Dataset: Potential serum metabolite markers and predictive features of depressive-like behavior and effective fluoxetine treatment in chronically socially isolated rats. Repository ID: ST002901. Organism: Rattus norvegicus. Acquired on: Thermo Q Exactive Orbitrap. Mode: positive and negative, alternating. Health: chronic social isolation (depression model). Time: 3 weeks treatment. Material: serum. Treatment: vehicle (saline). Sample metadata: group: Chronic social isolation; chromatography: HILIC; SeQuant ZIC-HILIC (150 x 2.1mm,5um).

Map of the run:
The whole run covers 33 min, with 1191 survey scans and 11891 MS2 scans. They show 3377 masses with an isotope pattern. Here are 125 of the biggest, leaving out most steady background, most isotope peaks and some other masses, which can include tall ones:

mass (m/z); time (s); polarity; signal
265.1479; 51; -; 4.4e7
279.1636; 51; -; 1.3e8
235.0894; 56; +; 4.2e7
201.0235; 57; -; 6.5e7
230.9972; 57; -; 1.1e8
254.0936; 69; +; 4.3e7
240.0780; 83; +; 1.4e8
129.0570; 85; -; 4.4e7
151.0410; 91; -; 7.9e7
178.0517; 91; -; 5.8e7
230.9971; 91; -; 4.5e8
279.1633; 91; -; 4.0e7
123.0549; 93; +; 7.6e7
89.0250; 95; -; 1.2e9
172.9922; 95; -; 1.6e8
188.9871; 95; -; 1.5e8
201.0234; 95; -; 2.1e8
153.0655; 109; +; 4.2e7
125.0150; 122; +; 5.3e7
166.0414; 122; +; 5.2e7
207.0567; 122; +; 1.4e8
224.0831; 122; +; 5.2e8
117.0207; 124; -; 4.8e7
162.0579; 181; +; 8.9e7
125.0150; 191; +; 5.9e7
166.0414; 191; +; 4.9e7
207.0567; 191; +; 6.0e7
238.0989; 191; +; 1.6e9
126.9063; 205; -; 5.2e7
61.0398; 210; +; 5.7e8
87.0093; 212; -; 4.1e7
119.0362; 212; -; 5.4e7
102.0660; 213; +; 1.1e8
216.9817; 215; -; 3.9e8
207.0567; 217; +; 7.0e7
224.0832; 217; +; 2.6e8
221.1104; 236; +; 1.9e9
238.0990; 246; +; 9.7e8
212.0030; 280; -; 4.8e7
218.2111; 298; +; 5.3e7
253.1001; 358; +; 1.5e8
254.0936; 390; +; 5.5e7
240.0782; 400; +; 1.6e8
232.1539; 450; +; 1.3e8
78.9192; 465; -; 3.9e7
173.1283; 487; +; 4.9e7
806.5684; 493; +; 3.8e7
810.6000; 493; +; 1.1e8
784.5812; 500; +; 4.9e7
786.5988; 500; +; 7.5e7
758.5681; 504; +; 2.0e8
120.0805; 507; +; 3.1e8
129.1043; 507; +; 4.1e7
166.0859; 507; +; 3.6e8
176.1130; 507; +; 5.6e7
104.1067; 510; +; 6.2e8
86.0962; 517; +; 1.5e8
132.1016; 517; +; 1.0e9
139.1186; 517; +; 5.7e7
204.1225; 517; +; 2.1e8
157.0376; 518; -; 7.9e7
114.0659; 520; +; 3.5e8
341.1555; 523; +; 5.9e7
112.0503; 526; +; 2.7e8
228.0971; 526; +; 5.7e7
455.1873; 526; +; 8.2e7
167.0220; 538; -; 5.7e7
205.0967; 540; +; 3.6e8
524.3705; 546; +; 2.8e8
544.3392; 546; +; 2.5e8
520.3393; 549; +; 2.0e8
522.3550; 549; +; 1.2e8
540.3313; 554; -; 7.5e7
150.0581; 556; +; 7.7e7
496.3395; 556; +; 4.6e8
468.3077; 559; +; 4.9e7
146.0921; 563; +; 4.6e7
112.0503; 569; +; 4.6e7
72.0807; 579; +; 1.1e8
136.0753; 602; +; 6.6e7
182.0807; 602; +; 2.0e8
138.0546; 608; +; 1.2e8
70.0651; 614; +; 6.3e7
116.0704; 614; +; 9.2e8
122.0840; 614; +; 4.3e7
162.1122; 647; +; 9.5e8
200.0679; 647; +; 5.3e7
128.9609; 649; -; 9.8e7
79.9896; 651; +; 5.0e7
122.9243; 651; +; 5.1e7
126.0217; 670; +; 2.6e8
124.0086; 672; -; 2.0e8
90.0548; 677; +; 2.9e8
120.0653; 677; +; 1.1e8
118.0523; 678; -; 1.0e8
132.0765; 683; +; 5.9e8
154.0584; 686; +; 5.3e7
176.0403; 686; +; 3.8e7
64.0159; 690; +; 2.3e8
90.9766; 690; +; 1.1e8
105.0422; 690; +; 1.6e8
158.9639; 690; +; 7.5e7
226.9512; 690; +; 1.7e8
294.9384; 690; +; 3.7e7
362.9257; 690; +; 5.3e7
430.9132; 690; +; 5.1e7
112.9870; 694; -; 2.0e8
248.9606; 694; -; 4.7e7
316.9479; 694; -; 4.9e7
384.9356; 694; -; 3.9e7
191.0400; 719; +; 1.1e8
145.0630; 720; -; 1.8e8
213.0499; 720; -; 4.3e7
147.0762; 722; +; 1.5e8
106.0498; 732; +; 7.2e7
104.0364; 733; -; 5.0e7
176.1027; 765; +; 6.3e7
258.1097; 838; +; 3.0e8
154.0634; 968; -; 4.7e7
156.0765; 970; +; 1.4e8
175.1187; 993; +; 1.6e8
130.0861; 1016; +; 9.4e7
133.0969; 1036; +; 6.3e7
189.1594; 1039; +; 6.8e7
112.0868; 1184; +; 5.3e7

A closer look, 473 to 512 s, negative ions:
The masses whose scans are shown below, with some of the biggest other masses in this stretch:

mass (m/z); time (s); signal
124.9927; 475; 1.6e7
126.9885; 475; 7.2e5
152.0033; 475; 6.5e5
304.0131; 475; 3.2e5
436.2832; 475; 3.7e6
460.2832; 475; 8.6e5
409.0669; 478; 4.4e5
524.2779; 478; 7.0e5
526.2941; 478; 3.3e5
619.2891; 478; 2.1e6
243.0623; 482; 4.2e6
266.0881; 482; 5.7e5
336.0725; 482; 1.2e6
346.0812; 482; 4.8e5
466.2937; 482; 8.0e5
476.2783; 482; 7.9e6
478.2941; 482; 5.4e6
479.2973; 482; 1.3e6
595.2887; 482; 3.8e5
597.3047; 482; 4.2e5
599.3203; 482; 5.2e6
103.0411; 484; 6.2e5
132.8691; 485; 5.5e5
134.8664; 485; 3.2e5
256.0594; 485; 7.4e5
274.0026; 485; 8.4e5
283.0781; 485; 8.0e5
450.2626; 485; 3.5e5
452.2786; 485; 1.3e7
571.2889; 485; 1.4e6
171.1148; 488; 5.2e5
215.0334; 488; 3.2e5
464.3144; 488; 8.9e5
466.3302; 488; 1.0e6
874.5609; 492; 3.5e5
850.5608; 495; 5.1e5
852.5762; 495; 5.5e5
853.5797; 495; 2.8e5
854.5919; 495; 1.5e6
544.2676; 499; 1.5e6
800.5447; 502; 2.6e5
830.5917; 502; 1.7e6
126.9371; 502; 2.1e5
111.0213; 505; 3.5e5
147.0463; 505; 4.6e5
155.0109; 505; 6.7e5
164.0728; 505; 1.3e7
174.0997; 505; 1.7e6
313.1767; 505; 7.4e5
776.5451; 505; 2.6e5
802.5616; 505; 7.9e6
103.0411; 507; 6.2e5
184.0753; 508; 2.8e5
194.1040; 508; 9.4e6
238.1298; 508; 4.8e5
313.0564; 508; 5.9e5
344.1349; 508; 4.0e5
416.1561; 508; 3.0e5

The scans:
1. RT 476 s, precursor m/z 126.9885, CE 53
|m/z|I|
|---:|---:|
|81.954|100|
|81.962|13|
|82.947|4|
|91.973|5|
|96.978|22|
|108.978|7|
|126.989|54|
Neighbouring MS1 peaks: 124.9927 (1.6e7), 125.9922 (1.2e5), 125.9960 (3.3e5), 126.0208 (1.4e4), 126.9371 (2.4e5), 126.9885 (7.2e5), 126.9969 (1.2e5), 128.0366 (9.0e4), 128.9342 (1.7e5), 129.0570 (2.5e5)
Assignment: Likely inorganic or metal-containing ion. Confidence 0.80.

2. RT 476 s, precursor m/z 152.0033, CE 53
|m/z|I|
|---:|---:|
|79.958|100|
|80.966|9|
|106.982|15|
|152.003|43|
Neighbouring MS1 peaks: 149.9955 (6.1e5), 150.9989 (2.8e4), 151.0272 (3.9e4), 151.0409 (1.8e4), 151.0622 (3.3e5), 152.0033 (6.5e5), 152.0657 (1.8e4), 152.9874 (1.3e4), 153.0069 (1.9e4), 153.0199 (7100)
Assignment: Likely inorganic or metal-containing ion. Confidence 0.80.

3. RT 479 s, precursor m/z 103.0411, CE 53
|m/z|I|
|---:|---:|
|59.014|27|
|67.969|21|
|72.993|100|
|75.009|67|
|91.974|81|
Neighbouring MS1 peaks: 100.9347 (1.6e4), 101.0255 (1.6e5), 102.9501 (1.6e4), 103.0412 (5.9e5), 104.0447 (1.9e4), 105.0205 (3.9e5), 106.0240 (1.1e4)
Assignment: No confident formula. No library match.

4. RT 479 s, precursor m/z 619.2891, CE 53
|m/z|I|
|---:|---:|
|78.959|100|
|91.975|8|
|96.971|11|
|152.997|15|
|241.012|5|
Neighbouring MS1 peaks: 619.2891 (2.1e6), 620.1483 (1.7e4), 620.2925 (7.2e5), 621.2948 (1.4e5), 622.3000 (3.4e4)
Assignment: A weak lead: LPI 20:4, C29H49O12P, [M-H]-. Confidence 0.55.
Assigned peaks:
241.012 C6H10O8P-
152.997 C3H6O5P-
96.971 H2O4P-
78.959 O3P-

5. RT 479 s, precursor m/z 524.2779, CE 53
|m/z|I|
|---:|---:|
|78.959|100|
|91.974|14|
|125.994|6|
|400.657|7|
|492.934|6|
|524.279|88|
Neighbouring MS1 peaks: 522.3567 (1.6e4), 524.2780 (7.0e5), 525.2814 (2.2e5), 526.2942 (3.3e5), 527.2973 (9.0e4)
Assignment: Formula candidates: C27H43NO7P-, score 0.49. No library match.

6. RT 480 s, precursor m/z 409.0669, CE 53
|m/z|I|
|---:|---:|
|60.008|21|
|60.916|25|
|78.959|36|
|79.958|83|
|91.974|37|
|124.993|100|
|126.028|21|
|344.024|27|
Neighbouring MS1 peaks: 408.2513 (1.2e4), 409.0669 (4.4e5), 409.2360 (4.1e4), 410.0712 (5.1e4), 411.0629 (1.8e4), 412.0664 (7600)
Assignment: Likely inorganic or metal-containing ion. Confidence 0.80.

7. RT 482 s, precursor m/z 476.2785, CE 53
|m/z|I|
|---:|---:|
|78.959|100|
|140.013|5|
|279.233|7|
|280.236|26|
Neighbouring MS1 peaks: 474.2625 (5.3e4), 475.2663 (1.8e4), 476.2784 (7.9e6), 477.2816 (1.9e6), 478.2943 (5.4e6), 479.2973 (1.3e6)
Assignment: Probably LPE 18:2, C23H44NO7P, as [M-H]-. This scan alone may not settle the call. Confidence 0.76.
Assigned peaks:
279.233 C18H31O2- (C5H12NO5P lost)
140.013 C2H7NO4P-
78.959 O3P-

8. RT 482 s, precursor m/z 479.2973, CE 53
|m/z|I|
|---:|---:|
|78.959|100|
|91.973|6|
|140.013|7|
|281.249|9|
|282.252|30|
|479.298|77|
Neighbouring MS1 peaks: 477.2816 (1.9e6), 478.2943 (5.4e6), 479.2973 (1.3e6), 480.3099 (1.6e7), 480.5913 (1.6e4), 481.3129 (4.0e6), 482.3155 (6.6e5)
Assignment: A weak lead: LPE 18:1, C23H46NO7P, [M-H]-. What was isolated is the M+1 isotope of that ion. Confidence 0.58.

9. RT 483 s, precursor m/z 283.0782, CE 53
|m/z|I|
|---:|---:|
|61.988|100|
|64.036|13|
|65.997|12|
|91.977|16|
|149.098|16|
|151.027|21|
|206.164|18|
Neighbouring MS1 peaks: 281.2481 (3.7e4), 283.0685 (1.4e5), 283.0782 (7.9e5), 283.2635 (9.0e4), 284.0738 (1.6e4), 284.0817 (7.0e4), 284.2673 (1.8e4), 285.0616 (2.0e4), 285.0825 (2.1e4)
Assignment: Formula candidates: C8H15N2O9-, score 0.17. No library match.

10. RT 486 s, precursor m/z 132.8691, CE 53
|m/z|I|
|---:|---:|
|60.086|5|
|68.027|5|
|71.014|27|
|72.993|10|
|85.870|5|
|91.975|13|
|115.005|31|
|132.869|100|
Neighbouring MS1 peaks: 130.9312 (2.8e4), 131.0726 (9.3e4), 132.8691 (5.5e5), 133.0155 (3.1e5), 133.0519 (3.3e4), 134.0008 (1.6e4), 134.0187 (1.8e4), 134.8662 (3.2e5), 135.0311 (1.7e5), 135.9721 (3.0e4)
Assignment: No confident formula. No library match.

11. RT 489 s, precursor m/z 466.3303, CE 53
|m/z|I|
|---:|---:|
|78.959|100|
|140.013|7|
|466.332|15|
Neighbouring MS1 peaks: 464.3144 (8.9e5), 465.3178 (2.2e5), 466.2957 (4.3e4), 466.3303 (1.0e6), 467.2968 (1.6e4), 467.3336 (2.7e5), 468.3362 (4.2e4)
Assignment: A weak lead: LPE O-18:0, C23H50NO6P, [M-H]-. Confidence 0.67.
Assigned peaks:
466.332 C23H49NO6P- (precursor)
140.013 C2H7NO4P-
78.959 O3P-

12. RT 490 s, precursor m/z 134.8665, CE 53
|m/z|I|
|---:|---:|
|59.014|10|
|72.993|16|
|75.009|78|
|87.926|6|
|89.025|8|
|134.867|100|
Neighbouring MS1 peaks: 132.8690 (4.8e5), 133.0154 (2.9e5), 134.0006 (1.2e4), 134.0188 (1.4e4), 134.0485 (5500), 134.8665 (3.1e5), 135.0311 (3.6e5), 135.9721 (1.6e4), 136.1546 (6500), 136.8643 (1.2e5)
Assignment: No confident formula. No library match. The spectrum may be mixed.

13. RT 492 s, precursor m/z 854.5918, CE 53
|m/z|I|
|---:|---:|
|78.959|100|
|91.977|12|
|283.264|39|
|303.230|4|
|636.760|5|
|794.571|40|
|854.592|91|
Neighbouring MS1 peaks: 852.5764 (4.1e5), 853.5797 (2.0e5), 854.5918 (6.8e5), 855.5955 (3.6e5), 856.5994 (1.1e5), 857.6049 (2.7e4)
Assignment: Ion formula probably C47H85NO10P-. Confidence 0.77.
Assigned peaks:
854.592 C47H85NO10P- (precursor)
794.571 C45H81NO8P- (C2H4O2 lost)
78.959 O3P-

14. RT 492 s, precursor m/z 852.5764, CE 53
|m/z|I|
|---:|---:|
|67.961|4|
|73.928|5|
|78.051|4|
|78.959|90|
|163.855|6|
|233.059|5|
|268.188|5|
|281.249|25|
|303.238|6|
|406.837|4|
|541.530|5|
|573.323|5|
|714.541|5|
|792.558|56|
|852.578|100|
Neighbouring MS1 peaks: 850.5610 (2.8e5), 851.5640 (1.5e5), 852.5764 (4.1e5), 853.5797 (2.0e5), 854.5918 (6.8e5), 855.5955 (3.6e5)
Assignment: Probably PC 38:5, C46H82NO8P, as [M+HCOO]-. Confidence 0.78.
Assigned peaks:
852.578 C47H83NO10P- (precursor)
792.558 C45H79NO8P- (C2H4O2 lost)
573.323 C29H50O9P-
281.249 C18H33O2-
233.059 C9H14O5P-
78.959 O3P-

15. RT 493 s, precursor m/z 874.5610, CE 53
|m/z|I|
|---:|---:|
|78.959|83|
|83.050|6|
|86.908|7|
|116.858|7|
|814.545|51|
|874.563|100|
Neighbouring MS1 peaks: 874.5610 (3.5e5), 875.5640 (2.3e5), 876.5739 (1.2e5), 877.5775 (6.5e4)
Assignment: Appears at about the same time as scan 14, and the two masses fit one molecule, C46H82NO8P, as [M+HCOO]- there and [M-H+HCOONa]- here. Without that clue: Losses from the precursor: C2H4O2 to 814.545. No confident formula. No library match.

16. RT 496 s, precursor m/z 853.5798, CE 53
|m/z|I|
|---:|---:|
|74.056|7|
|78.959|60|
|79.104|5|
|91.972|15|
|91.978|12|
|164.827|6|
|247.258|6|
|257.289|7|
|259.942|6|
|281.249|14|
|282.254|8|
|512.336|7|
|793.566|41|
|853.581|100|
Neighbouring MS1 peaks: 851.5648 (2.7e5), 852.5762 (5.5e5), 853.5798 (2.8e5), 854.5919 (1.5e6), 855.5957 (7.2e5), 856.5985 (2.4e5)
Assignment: Probably PC 38:5, C46H82NO8P, as [M+HCOO]-. What was isolated is the M+1 isotope of that ion. Confidence 0.71.

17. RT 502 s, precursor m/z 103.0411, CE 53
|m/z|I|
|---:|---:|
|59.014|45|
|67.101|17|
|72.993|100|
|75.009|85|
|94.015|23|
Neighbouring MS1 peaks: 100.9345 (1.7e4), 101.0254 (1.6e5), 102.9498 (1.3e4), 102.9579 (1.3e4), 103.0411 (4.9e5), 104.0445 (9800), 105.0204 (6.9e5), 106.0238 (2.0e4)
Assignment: No confident formula. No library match.

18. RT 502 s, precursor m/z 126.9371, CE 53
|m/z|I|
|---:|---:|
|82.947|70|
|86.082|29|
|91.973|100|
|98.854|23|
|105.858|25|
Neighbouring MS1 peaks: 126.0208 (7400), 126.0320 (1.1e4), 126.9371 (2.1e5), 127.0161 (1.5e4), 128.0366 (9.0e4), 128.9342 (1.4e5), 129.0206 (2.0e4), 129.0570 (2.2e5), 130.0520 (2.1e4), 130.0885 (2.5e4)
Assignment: Likely inorganic or metal-containing ion. Confidence 0.65.

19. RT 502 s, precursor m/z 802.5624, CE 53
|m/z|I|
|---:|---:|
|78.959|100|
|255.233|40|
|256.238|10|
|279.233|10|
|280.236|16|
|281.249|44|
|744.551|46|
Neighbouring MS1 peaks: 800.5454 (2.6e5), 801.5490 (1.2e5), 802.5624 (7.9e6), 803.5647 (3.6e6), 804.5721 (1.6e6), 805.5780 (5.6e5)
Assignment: C43H81NO10P-; most likely C42H80NO8P as [M+HCOO]-. No structure assigned. Confidence 0.79. Likely class: Glycerophospholipids. This scan alone may not settle the call.
Assigned peaks:
281.249 C18H33O2-
255.233 C16H31O2-
78.959 O3P-

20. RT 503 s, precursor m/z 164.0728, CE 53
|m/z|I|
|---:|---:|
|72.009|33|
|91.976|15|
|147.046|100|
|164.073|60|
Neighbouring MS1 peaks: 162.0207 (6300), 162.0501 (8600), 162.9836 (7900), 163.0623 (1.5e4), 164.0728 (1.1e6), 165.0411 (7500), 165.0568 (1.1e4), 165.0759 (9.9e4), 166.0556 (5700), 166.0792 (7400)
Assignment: C9H10NO2-; most likely C9H11NO2 as [M-H]-. No structure assigned. Confidence 0.76.
Assigned peaks:
164.073 C9H10NO2- (precursor)
147.046 C9H7O2- (NH3 lost)
72.009 C2H2NO2- (C7H8 lost)
Possible structures for C9H11NO2 [M-H]- (probability):
Phenylalanine, NC(Cc1ccccc1)C(=O)O 0.14
something else 0.86

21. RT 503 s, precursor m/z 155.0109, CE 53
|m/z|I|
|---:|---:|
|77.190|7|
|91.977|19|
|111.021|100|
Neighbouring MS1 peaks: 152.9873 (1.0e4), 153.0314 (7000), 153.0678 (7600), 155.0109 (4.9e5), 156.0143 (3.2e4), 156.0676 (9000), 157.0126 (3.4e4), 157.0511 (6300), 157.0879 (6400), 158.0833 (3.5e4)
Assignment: Ion formula probably C3H8O5P-. This scan alone may not settle the call. Confidence 0.85.
Assigned peaks:
111.021 C2H8O3P- (CO2 lost)

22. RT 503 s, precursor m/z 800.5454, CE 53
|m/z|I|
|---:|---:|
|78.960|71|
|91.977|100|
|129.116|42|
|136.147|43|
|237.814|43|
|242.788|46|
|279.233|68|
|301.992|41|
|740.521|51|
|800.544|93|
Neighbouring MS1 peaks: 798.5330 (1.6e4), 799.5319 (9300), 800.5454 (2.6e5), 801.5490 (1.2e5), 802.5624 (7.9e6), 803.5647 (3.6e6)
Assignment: Ion formula probably C43H79NO10P-. This scan alone may not settle the call.

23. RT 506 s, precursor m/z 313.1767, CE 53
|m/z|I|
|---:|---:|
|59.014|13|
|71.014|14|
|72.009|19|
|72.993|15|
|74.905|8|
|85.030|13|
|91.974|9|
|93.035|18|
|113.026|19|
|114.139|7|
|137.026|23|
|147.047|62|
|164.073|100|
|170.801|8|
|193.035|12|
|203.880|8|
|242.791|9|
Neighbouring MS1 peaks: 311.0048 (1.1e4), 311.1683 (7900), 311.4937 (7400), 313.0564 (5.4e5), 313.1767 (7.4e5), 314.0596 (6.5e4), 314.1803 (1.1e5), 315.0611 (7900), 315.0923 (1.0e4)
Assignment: No confident formula. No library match.

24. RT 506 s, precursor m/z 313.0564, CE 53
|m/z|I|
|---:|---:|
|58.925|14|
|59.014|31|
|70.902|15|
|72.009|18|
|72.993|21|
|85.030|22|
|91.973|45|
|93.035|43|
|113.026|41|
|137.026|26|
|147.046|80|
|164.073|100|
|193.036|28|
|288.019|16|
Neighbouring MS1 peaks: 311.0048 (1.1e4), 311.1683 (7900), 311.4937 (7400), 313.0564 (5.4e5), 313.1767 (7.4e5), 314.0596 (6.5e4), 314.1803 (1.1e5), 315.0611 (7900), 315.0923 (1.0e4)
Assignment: C13H13O9-; most likely C13H14O9 as [M-H]-. No structure assigned. This scan alone may not settle the call. Confidence 0.92. The spectrum may be mixed.
Assigned peaks:
193.036 C6H9O7- (C7H4O2 lost)
147.046 C9H7O2- (C4H6O7 lost)
137.026 C7H5O3- (C6H8O6 lost)
93.035 C6H5O-
85.030 C4H5O2-
72.993 C2HO3-
59.014 C2H3O2-
Possible structures for C13H14O9 [M-H]- (probability):
O=C(OC1OC(C(=O)O)C(O)C(O)C1O)c1ccc(O)cc1 0.09
1-Salicylate glucuronide, O=C(O)c1ccccc1OC1OC(C(=O)O)C(O)C(O)C1O 0.04
Salicylacyl glucuronide, O=C(OC1OC(C(=O)O)C(O)C(O)C1O)c1ccccc1O 0.03
something else 0.84

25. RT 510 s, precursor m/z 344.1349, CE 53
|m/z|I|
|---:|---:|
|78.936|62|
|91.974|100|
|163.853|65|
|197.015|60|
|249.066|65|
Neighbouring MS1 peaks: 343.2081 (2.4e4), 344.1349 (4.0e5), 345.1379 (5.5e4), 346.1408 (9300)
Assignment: Ion formula probably C15H22NO8-. This scan alone may not settle the call. Much of the strong signal is not assigned to this ion.

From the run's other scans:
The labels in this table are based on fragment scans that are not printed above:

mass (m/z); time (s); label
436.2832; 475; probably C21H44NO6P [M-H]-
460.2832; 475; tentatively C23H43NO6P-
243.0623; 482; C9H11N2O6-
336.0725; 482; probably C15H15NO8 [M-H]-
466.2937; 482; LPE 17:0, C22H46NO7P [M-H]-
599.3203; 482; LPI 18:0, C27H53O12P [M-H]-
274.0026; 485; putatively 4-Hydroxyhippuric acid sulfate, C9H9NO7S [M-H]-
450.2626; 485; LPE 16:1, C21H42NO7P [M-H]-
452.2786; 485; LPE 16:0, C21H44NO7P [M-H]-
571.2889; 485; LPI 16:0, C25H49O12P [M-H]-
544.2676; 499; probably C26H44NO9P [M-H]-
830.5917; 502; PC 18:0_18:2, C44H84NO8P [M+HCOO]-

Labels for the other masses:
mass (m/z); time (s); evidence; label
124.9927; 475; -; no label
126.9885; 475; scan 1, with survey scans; probably an isotope peak of 124.9927
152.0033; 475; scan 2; probably an inorganic or metal-containing ion
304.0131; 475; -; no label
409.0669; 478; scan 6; probably an inorganic or metal-containing ion
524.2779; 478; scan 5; no label
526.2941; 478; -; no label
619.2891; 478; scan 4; tentatively LPI 20:4, C29H49O12P [M-H]-
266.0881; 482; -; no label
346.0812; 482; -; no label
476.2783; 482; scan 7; likely LPE 18:2, C23H44NO7P [M-H]-
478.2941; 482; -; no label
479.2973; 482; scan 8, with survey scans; probably an isotope peak of 478.2941
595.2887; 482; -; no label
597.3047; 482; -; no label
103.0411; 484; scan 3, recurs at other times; no label (perhaps background, or a peak's tail)
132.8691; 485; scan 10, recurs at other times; no label (perhaps background, or a peak's tail)
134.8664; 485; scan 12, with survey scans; probably an isotope peak of 132.8691
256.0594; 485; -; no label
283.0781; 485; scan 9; no label
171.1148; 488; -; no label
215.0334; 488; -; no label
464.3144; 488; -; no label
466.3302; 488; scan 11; tentatively LPE O-18:0, C23H50NO6P [M-H]-
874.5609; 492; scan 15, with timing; probably [M-H+HCOONa]- of the molecule that gives 852.5762 (likely PC 38:5)
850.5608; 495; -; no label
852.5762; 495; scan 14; likely PC 38:5, C46H82NO8P [M+HCOO]-
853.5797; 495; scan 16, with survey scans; probably an isotope peak of 852.5762
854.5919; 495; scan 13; tentatively C47H85NO10P-
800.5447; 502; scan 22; tentatively C43H79NO10P-
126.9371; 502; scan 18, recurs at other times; probably an inorganic or metal-containing ion (perhaps background, or a peak's tail)
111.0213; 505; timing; probably an in-source fragment of the molecule that gives 155.0109 (tentatively C3H8O5P-)
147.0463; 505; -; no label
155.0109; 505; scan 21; tentatively C3H8O5P-
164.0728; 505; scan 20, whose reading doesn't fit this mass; no label
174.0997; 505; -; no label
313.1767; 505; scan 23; no label
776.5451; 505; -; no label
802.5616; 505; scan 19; probably C42H80NO8P [M+HCOO]-
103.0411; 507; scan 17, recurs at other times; no label (perhaps background, or a peak's tail)
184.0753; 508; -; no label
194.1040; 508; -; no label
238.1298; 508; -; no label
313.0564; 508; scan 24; probably C13H14O9 [M-H]- (the spectrum may be mixed)
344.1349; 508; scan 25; tentatively C15H22NO8- (the spectrum may be mixed)
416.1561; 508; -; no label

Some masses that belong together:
- At 495 s, 2 masses probably come from one molecule, likely PC 38:5 (C46H82NO8P): 852.5762 [M+HCOO]- and 874.5609 [M-H+HCOONa]-.